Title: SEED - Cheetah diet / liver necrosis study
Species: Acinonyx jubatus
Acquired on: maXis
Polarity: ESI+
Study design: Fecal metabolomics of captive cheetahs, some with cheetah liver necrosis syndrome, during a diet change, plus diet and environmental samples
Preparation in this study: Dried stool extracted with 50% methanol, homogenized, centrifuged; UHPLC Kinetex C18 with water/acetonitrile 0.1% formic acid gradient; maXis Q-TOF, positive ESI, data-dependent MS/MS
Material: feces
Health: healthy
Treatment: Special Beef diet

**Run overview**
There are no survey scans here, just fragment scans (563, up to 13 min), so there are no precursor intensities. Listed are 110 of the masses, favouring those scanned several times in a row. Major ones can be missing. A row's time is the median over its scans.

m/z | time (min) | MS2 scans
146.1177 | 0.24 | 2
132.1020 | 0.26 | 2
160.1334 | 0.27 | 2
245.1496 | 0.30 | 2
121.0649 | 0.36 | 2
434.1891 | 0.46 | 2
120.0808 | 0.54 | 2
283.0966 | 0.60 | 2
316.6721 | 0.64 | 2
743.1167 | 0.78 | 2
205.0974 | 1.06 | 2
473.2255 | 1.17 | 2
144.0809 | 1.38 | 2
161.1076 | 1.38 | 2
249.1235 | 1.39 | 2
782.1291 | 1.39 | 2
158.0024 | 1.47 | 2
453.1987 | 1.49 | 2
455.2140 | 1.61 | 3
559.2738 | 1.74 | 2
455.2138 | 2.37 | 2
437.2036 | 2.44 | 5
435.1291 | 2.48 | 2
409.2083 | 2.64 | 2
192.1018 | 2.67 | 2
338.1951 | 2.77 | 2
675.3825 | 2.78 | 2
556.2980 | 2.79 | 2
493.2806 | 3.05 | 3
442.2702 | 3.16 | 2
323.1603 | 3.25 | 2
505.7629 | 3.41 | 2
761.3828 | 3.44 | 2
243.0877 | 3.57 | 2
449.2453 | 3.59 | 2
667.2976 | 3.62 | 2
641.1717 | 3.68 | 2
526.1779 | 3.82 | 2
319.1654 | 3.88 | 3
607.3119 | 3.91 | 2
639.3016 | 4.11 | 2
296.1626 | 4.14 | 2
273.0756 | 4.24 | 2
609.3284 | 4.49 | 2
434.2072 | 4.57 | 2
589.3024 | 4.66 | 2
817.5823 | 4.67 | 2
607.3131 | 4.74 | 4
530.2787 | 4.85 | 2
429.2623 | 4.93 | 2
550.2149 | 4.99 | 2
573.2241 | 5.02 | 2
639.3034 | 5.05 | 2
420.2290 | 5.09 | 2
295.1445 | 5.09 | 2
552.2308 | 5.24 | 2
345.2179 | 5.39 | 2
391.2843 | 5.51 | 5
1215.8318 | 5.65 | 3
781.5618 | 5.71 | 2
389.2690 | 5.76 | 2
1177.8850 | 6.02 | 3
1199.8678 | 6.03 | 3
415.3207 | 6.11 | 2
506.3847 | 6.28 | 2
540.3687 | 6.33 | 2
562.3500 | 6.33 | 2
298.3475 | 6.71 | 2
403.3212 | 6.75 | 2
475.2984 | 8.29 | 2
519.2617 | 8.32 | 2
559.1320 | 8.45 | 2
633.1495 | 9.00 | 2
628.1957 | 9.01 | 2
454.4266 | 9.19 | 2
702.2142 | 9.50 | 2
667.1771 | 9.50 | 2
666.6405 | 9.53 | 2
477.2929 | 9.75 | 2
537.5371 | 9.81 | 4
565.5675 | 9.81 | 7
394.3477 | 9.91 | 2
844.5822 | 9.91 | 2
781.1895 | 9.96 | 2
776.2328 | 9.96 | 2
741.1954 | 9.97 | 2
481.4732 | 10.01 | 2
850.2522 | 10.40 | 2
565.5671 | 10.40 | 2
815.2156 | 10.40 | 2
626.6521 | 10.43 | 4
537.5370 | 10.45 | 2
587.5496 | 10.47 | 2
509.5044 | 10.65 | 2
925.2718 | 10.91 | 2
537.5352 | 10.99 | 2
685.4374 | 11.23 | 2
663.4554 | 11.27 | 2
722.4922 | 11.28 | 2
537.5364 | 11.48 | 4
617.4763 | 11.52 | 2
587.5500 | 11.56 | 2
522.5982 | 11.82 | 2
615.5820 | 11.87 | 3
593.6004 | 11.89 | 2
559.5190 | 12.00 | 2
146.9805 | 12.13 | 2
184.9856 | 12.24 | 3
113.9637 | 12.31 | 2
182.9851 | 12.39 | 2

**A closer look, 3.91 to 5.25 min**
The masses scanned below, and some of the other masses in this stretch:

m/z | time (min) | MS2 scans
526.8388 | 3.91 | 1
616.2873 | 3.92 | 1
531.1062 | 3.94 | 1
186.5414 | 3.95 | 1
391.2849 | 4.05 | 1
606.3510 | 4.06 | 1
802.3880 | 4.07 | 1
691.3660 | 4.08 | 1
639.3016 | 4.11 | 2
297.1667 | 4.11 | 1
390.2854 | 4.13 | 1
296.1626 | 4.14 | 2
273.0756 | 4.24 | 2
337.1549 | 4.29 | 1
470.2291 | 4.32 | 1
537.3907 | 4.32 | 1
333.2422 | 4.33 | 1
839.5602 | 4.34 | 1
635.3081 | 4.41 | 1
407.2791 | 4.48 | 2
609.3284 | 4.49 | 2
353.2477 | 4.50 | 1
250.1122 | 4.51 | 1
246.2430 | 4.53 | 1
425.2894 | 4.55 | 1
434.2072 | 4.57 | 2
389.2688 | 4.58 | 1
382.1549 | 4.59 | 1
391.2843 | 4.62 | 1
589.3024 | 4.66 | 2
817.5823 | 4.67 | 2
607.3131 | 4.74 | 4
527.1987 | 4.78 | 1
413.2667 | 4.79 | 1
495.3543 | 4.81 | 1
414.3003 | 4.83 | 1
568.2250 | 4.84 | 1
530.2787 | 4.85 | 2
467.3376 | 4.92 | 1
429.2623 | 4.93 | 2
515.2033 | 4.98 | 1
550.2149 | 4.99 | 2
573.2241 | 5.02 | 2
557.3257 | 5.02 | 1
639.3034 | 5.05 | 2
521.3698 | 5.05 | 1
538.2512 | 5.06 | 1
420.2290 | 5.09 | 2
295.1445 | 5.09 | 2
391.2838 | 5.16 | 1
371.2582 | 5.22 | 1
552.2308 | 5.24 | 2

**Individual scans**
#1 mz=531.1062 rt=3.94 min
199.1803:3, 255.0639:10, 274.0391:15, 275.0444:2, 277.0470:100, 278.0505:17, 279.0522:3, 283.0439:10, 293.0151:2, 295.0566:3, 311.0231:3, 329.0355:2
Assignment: The ion is C30H20NaO8+.
Peaks:
  277.0470: C15H10NaO4+

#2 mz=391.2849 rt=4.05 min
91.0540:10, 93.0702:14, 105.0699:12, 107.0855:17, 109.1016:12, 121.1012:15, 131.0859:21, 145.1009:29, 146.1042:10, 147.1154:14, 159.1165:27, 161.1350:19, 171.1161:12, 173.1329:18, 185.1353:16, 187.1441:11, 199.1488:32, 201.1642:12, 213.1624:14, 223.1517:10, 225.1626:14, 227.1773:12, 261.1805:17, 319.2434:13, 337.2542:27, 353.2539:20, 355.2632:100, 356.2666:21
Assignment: The ion is C24H39O4+.
Peaks:
  355.2632: C24H35O2+ loss of 2 H2O
  319.2434: C24H31+
  201.1642: C15H21+
  199.1488: C15H19+
  173.1329: C13H17+
  171.1161: C13H15+
  159.1165: C12H15+
  145.1009: C11H13+
  131.0859: C10H11+
  121.1012: C9H13+
  109.1016: C8H13+
  107.0855: C8H11+
  105.0699: C8H9+
  93.0702: C7H9+
  91.0540: C7H7+

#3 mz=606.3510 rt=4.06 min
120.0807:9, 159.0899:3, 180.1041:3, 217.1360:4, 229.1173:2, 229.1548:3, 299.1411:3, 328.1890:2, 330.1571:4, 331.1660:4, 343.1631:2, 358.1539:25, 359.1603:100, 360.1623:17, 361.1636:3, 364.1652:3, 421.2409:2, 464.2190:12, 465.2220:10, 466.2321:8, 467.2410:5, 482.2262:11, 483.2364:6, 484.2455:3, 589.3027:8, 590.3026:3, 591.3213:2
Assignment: Likely formula C30H47N5O8 ([M+H]+, ion C30H48N5O8+). A better scan would help confirm this.
Peaks:
  482.2262: C21H32N5O8+
  359.1603: C19H23N2O5+
  331.1660: C18H23N2O4+
  330.1571: C16H20N5O3+
  120.0807: C8H10N+

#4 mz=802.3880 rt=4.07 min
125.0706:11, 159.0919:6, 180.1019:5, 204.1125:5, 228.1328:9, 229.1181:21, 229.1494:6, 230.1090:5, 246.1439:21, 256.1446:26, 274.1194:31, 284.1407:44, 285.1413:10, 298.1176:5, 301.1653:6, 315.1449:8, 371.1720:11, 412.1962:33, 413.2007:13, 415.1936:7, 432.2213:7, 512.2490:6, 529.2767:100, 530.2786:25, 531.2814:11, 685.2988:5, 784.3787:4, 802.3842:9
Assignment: Likely formula C40H51N9O9 ([M+H]+, ion C40H52N9O9+).
Ranked candidates for C40H51N9O9 [M+H]+:
  CC(C)C(NC(=O)C(CCC(N)=O)NC(=O)C(Cc1c[nH]c2ccccc12)NC(=O)C1CCCN1C(=O)C(Cc1c[nH]c2ccccc12)NC(=O)C(N)CO)C(=O)O (in silico) 0.18
  something else 0.82
Peaks:
  802.3842: C40H52N9O9+ (precursor)
  784.3787: C40H50N9O8+ loss of H2O
  685.2988: C36H41N6O8+
  529.2767: C26H37N6O6+
  432.2213: C16H30N7O7+
  415.1936: C16H27N6O7+
  412.1962: C20H30NO8+
  284.1407: C18H20O3+•
  274.1194: C14H16N3O3+
  256.1446: C15H18N3O+
  229.1181: C10H17N2O4+
  204.1125: C11H14N3O+
  180.1019: C10H14NO2+
  159.0919: C10H11N2+
  125.0706: C6H9N2O+

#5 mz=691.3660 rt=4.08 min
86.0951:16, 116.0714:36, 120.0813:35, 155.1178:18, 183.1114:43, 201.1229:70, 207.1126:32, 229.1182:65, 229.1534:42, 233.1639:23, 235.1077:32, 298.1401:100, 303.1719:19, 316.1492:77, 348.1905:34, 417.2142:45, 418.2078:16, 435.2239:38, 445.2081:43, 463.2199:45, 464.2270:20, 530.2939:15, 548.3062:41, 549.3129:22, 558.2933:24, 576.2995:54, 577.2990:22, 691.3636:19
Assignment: Likely formula C33H50N6O10 ([M+H]+, ion C33H51N6O10+).
Ranked candidates for C33H50N6O10 [M+H]+:
  CCC(C)C(NC(=O)C(Cc1ccccc1)NC(=O)C(CO)NC(=O)C(CC(C)C)NC(=O)C(N)CC(=O)O)C(=O)N1CCCC1C(=O)O (in silico) 0.07
  CCC(C)C(NC(=O)C(N)CC(=O)O)C(=O)NC(CO)C(=O)NC(Cc1ccccc1)C(=O)NC(C(=O)N1CCCC1C(=O)O)C(C)CC (in silico) 0.04
  something else 0.89
Peaks:
  691.3636: C33H51N6O10+ (precursor)
  577.2990: C27H41N6O8+
  558.2933: C28H40N5O7+
  549.3129: C24H45N4O10+
  548.3062: C24H44N4O10+•
  530.2939: C24H42N4O9+•
  463.2199: C22H31N4O7+
  417.2142: C21H29N4O5+
  316.1492: C11H20N6O5+•
  298.1401: C13H20N3O5+
  235.1077: C12H15N2O3+
  233.1639: C12H19N5+•
  229.1182: C10H17N2O4+
  207.1126: C11H15N2O2+
  201.1229: C9H17N2O3+
  183.1114: C7H13N5O+•
  155.1178: C8H15N2O+
  120.0813: C8H10N+
  116.0714: C5H10NO2+

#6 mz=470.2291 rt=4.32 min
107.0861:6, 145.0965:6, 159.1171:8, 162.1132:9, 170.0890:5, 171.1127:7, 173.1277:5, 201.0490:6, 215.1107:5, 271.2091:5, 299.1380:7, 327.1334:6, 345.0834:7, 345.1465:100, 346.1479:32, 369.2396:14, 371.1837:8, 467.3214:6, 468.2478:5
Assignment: By mass alone: 171.1127 C8H15N2O2+, 162.1132 C7H16NO3+, 159.1171 C12H15+, 107.0861 C8H11+. Formula: undetermined. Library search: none.

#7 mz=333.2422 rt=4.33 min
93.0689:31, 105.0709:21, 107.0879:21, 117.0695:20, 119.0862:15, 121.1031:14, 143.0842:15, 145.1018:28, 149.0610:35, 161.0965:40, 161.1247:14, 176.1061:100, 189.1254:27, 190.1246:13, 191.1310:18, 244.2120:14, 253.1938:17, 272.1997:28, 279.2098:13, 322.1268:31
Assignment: Likely formula C21H32O3 ([M+H]+, ion C21H33O3+). Some main peaks are unassigned, so the spectrum may be mixed.

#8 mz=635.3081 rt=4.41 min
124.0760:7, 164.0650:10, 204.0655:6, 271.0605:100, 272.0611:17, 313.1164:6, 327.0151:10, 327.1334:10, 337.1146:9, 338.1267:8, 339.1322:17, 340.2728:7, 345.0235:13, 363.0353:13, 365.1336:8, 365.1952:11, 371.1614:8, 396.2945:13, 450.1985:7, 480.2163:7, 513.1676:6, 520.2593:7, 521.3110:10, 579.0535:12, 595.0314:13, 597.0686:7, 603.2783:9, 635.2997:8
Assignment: Likely formula C34H42N4O8 ([M+H]+, ion C34H43N4O8+). A better scan would help confirm this.
Ranked candidates for C34H42N4O8 [M+H]+:
  CCC1=C(C)C(Cc2[nH]c(C3c4[nH]c(CC5NC(=O)C(C)=C5CCO)c(C)c4C(=O)C3C(=O)OC)c(CCC(=O)O)c2C)NC1=O (in silico) 0.17
  something else 0.83
Peaks:
  521.3110: C30H41N4O4+
  520.2593: C33H34N3O3+
  480.2163: C31H30NO4+
  371.1614: C20H23N2O5+
  365.1952: C20H29O6+
  365.1336: C17H21N2O7+
  339.1322: C16H21NO7+•
  337.1146: C14H17N4O6+
  327.1334: C18H19N2O4+
  271.0605: C15H11O5+
  204.0655: C11H10NO3+
  124.0760: C7H10NO+

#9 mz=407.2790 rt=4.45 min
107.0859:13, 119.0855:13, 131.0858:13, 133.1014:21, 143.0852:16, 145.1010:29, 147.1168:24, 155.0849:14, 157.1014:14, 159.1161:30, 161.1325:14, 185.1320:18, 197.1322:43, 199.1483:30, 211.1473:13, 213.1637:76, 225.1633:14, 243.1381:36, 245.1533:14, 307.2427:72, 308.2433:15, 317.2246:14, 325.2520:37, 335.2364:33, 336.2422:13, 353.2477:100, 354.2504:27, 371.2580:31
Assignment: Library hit: 3-alpha-7-beta-12-keto; C24H38O5; [M+H]+; CC(CCC(=O)O)C1CCC2C3C(O)CC4CC(O)CCC4(C)C3CC(=O)C12C.
Peaks:
  371.2580: C24H35O3+ loss of 2 H2O
  353.2477: C24H33O2+ loss of 3 H2O
  335.2364: C24H31O+
  325.2520: C23H33O+
  307.2427: C23H31+
  245.1533: C16H21O2+
  213.1637: C16H21+
  211.1473: C16H19+
  199.1483: C15H19+
  197.1322: C15H17+
  185.1320: C14H17+
  161.1325: C12H17+
  159.1161: C12H15+
  157.1014: C12H13+
  147.1168: C11H15+
  145.1010: C11H13+
  143.0852: C11H11+
  133.1014: C10H13+
  131.0858: C10H11+
  119.0855: C9H11+
  107.0859: C8H11+

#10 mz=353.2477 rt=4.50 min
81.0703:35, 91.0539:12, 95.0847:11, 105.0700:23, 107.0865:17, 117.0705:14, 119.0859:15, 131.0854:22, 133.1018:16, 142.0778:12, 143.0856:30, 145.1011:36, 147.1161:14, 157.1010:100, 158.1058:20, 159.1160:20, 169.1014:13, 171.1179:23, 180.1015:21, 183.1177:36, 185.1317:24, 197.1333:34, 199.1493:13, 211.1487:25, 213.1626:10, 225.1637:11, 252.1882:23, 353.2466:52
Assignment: The ion is C24H33O2+. Possibly formed in the source.
Peaks:
  353.2466: C24H33O2+ (precursor)
  252.1882: C19H24+•
  225.1637: C17H21+
  211.1487: C16H19+
  197.1333: C15H17+
  185.1317: C14H17+
  183.1177: C14H15+
  171.1179: C13H15+
  169.1014: C13H13+
  159.1160: C12H15+
  157.1010: C12H13+
  147.1161: C11H15+
  145.1011: C11H13+
  143.0856: C11H11+
  142.0778: C11H10+•
  133.1018: C10H13+
  131.0854: C10H11+
  119.0859: C9H11+
  117.0705: C9H9+
  107.0865: C8H11+
  105.0700: C8H9+
  95.0847: C7H11+
  91.0539: C7H7+
  81.0703: C6H9+

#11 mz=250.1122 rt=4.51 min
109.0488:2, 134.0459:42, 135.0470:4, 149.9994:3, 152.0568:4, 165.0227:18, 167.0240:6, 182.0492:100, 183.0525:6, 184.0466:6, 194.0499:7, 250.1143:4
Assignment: Likely formula C11H15N5S ([M+H]+, ion C11H16N5S+). Class: Imidazopyrimidines.
Ranked candidates for C11H15N5S [M+H]+:
  N-(3-methylbut-2-enyl)-2-methylsulfanyl-7H-purin-6-amine, CSc1nc(NCC=C(C)C)c2[nH]cnc2n1 0.34
  something else 0.66
Peaks:
  250.1143: C11H16N5S+ (precursor)
  194.0499: C7H8N5S+ loss of C4H8
  182.0492: C6H8N5S+ loss of C5H8
  165.0227: C6H5N4S+ loss of C5H11N
  134.0459: C5H4N5+

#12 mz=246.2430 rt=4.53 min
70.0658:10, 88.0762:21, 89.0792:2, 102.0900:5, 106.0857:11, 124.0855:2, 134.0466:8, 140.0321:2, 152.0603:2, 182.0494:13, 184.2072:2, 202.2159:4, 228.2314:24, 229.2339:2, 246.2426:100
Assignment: The ion is C14H32NO2+.
Ranked candidates:
  2-[decyl(2-hydroxyethyl)amino]ethanol, CCCCCCCCCCN(CCO)CCO as [M+H]+ 0.43
  Myristic acid, CCCCCCCCCCCCCC(=O)O as [M+NH4]+ 0.12
  something else 0.45
Peaks:
  246.2426: C14H32NO2+ (precursor)
  228.2314: C14H30NO+ loss of H2O
  202.2159: C12H28NO+ loss of C2H4O
  106.0857: C4H12NO2+
  88.0762: C4H10NO+
  70.0658: C4H8N+

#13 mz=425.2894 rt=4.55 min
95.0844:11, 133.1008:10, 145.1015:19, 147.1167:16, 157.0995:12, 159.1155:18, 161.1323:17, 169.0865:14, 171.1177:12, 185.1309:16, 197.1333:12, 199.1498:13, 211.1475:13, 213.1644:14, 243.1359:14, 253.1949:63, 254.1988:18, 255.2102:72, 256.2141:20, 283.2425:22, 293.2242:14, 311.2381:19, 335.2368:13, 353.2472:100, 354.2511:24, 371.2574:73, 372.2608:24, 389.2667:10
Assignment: Likely formula C24H40O6 ([M+H]+, ion C24H41O6+).
Peaks:
  371.2574: C24H35O3+ loss of 3 H2O
  353.2472: C24H33O2+
  335.2368: C24H31O+
  311.2381: C22H31O+
  283.2425: C21H31+
  213.1644: C16H21+
  211.1475: C16H19+
  197.1333: C15H17+
  171.1177: C13H15+
  169.0865: C9H13O3+
  161.1323: C12H17+
  147.1167: C11H15+
  145.1015: C11H13+
  133.1008: C10H13+

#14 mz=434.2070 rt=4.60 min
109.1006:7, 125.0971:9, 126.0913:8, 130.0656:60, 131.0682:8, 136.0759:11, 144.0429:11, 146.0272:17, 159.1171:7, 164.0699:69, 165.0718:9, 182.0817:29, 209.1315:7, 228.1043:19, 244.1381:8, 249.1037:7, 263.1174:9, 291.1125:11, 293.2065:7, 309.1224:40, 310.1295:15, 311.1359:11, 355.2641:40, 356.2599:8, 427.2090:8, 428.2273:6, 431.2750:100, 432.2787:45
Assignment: The ion is C25H28N3O4+. A better scan would help confirm this.

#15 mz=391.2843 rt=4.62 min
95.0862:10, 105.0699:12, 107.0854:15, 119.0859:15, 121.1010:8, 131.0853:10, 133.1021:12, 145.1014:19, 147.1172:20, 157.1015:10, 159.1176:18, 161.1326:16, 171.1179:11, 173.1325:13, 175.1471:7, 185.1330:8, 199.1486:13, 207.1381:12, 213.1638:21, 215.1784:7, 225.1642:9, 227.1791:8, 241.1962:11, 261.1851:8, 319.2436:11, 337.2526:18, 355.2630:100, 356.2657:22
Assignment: Putatively cholic acid (C24H40O5, [M+H-H2O]+): CC(CCC(=O)O)C1CCC2C3C(O)CC4CC(O)CCC4(C)C3CC(O)C12C.
Peaks:
  355.2630: C24H35O2+ loss of 2 H2O
  337.2526: C24H33O+ loss of 3 H2O
  261.1851: C17H25O2+
  241.1962: C18H25+
  227.1791: C17H23+
  213.1638: C16H21+
  207.1381: C13H19O2+
  199.1486: C15H19+
  185.1330: C14H17+
  173.1325: C13H17+
  171.1179: C13H15+
  161.1326: C12H17+
  159.1176: C12H15+
  157.1015: C12H13+
  147.1172: C11H15+
  145.1014: C11H13+
  133.1021: C10H13+
  131.0853: C10H11+
  121.1010: C9H13+
  119.0859: C9H11+
  107.0854: C8H11+
  105.0699: C8H9+

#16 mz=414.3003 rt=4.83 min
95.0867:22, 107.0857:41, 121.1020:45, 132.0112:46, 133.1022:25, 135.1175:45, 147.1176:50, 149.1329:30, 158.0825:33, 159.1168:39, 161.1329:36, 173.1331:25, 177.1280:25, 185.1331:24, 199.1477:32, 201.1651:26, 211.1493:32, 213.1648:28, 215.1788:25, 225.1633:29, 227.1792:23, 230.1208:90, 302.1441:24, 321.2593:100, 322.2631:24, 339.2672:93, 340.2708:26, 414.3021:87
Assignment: The ion is C26H40NO3+.
Peaks:
  414.3021: C26H40NO3+ (precursor)
  227.1792: C17H23+
  225.1633: C17H21+
  215.1788: C16H23+
  213.1648: C16H21+
  199.1477: C15H19+
  185.1331: C14H17+
  177.1280: C12H17O+
  173.1331: C13H17+
  161.1329: C12H17+
  159.1168: C12H15+
  149.1329: C11H17+
  147.1176: C11H15+
  135.1175: C10H15+
  133.1022: C10H13+
  121.1020: C9H13+
  107.0857: C8H11+

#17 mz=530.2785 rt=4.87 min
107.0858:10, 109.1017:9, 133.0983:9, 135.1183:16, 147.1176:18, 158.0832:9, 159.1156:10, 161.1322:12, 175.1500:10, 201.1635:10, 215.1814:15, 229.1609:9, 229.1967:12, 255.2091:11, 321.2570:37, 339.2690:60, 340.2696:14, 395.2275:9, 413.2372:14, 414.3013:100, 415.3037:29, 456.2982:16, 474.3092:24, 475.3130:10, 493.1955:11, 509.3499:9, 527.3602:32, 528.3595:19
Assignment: The ion is C26H44NO8S+.

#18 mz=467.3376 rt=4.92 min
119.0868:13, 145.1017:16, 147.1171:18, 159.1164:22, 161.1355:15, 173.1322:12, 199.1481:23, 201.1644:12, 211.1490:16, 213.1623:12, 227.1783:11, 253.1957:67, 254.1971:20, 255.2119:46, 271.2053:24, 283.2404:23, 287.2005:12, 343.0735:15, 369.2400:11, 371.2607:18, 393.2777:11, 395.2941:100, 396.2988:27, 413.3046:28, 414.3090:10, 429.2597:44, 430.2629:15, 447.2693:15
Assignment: Likely formula C27H46O6 ([M+H]+, ion C27H47O6+). Class: Steroids and steroid derivatives.
Ranked candidates for C27H46O6 [M+H]+:
  CC(CCC(O)C(C)C1CCC2C3C(O)CC4CC(O)CCC4(C)C3CC(O)C12C)C(=O)O 0.08
  CC(CC(O)CC(C)C1CCC2C3C(O)CC4CC(O)CCC4(C)C3CC(O)C12C)C(=O)O 0.07
  CC(CCC(O)C(C)C1C(O)CC2C3C(O)CC4CC(O)CCC4(C)C3CCC21C)C(=O)O 0.06
  CC(CCCC(C)C1CCC2C3C(O)CC4CC(O)CC(O)C4(C)C3CC(O)C12C)C(=O)O 0.05
  something else 0.74
Peaks:
  413.3046: C27H41O3+ loss of 3 H2O
  395.2941: C27H39O2+
  255.2119: C19H27+
  253.1957: C19H25+
  211.1490: C16H19+
  201.1644: C15H21+
  199.1481: C15H19+
  173.1322: C13H17+
  159.1164: C12H15+
  147.1171: C11H15+
  145.1017: C11H13+

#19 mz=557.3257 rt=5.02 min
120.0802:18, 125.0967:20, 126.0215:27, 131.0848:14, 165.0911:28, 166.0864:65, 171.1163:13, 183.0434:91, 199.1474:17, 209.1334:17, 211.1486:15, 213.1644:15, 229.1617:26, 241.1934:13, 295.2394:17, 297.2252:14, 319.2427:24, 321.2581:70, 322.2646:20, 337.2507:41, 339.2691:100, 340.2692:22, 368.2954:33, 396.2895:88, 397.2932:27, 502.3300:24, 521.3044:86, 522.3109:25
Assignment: Level 3: C28H48N2O7S | [M+H]+ | CC(CCC(=O)NCC(=O)NCCS(=O)(=O)O)C1CCC2C3CCC4CC(O)CCC4(C)C3CC(O)C12C or isomer.
Peaks:
  521.3044: C28H45N2O5S+ loss of 2 H2O
  396.2895: C26H38NO2+
  368.2954: C25H38NO+
  339.2691: C24H35O+
  321.2581: C16H37N2O2S+
  319.2427: C16H35N2O2S+
  297.2252: C18H33OS+
  229.1617: C13H25OS+
  213.1644: C16H21+
  211.1486: C16H19+
  199.1474: C15H19+
  126.0215: C2H8NO3S+

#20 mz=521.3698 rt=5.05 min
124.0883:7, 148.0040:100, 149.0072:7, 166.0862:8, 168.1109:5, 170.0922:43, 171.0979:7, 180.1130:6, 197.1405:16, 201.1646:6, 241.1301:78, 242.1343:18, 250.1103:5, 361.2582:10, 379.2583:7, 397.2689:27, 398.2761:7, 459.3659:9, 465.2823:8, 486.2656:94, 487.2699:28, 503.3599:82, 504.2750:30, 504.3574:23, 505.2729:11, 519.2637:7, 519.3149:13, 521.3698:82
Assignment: Likely formula C28H48N4O5 ([M+H]+, ion C28H49N4O5+).
Ranked candidates for C28H48N4O5 [M+H]+:
  CCCCCCC(O)CC=CCCCCCCCC(=O)NCCC(=O)NC(Cc1cncn1C)C(=O)O (in silico) 0.16
  something else 0.84
Peaks:
  521.3698: C28H49N4O5+ (precursor)
  503.3599: C28H47N4O4+ loss of H2O
  397.2689: C21H37N2O5+
  379.2583: C21H35N2O4+
  241.1301: C10H17N4O3+
  201.1646: C15H21+
  197.1405: C9H17N4O+
  180.1130: C9H14N3O+
  170.0922: C7H12N3O2+
  166.0862: C9H12NO2+

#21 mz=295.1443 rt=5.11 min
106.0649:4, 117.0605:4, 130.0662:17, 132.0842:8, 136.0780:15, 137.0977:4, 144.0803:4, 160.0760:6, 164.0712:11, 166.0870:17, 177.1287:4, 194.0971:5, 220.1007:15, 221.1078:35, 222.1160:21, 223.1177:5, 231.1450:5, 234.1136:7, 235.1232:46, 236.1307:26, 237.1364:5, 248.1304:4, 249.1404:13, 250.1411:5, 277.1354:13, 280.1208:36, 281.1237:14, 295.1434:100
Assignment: The ion is C18H19N2O2+. Class: Indoles and derivatives.
Peaks:
  295.1434: C18H19N2O2+ (precursor)
  280.1208: C17H16N2O2+•
  236.1307: C16H16N2+•
  235.1232: C16H15N2+ loss of C2H4O2
  222.1160: C15H14N2+•
  221.1078: C15H13N2+ loss of C3H6O2
  194.0971: C14H12N+
  166.0870: C9H12NO2+
  164.0712: C9H10NO2+
  160.0760: C10H10NO+
  144.0803: C10H10N+
  130.0662: C9H8N+
  106.0649: C7H8N+

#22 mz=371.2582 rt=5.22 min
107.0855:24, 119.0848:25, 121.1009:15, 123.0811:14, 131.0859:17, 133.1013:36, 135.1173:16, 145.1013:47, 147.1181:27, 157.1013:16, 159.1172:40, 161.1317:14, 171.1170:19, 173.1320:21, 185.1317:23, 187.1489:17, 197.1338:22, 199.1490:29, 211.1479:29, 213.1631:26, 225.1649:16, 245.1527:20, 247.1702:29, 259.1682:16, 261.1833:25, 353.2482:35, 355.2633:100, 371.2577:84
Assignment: Level 3: related to the [M+H-2H2O]+ ion of 6a,12a-Dihydroxylithocholic acid, CC(CCC(=O)O)C1CCC2C3CC(O)C4CC(O)CCC4(C)C3CC(O)C12C, with -H2 (-2.0157 Da). 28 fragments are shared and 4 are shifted. That gives C24H35O3+. Treat the relationship as a lead only.
Peaks:
  371.2577: C24H35O3+ (precursor)
  353.2482: C24H33O2+ loss of H2O
  247.1702: C16H23O2+
  225.1649: C17H21+
  213.1631: C16H21+
  211.1479: C16H19+
  199.1490: C15H19+
  187.1489: C14H19+
  185.1317: C14H17+
  173.1320: C13H17+
  171.1170: C13H15+
  161.1317: C12H17+
  159.1172: C12H15+
  157.1013: C12H13+
  145.1013: C11H13+
  135.1173: C10H15+
  133.1013: C10H13+
  131.0859: C10H11+
  121.1009: C9H13+
  119.0848: C9H11+
  107.0855: C8H11+

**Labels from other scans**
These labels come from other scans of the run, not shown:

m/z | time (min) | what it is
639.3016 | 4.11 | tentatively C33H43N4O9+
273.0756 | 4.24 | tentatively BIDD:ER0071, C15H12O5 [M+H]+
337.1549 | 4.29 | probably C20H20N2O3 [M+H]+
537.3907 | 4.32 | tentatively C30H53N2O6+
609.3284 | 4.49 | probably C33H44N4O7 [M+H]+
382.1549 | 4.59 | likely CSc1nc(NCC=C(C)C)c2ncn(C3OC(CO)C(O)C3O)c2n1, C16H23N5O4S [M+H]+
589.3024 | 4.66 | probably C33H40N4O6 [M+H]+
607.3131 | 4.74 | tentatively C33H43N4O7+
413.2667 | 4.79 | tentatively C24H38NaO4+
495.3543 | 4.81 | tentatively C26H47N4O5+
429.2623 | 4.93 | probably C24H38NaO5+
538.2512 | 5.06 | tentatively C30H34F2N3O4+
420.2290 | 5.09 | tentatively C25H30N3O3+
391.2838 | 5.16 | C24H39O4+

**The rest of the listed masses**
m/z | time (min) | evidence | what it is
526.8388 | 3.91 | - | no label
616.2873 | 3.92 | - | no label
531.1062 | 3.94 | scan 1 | C30H20NaO8+
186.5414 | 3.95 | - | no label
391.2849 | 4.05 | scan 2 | C24H39O4+
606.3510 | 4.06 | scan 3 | probably C30H47N5O8 [M+H]+
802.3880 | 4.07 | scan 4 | probably C40H51N9O9 [M+H]+
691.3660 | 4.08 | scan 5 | probably C33H50N6O10 [M+H]+
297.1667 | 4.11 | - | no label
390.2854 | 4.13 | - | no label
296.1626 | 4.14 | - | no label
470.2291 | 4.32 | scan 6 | no label
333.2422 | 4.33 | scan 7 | probably C21H32O3 [M+H]+ (the spectrum may be mixed)
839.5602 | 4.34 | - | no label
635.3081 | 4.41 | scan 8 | probably C34H42N4O8 [M+H]+
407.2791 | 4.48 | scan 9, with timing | putatively 3-alpha-7-beta-12-keto, C24H38O5 [M+H]+, though it may just be [M+H-H2O]+ of the molecule that gives 425.2894 (C24H40O6)
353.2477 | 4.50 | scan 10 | C24H33O2+
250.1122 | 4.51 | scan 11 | probably C11H15N5S [M+H]+
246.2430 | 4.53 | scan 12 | C14H32NO2+
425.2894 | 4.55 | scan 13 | probably C24H40O6 [M+H]+
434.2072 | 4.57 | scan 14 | probably C25H28N3O4+
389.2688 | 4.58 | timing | probably [M+H-2H2O]+ of the molecule that gives 425.2894 (C24H40O6)
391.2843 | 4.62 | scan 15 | putatively cholic acid, C24H40O5 [M+H-H2O]+
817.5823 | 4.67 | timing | probably [2M+H]+ of the molecule that gives 391.2843 (putatively cholic acid)
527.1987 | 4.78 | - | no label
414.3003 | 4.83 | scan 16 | C26H40NO3+
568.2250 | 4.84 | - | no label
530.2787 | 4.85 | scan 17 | probably C26H44NO8S+
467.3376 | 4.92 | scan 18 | probably C27H46O6 [M+H]+
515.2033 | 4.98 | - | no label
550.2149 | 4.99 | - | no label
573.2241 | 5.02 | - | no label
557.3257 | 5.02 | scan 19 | tentatively CC(CCC(=O)NCC(=O)NCCS(=O)(=O)O)C1CCC2C3CCC4CC(O)CCC4(C)C3CC(O)C12C or an isomer, C28H48N2O7S [M+H]+
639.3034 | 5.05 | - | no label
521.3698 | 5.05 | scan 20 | probably C28H48N4O5 [M+H]+
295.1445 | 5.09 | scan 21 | C18H19N2O2+
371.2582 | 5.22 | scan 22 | C24H35O3+
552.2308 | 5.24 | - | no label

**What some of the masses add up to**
- At 4.55 min, 2 masses probably come from one molecule, C24H40O6: 425.2894 [M+H]+ and 389.2688 [M+H-2H2O]+.
- At 4.62 min, 2 masses probably come from one molecule, putatively cholic acid (C24H40O5): 391.2843 [M+H-H2O]+ and 817.5823 [2M+H]+.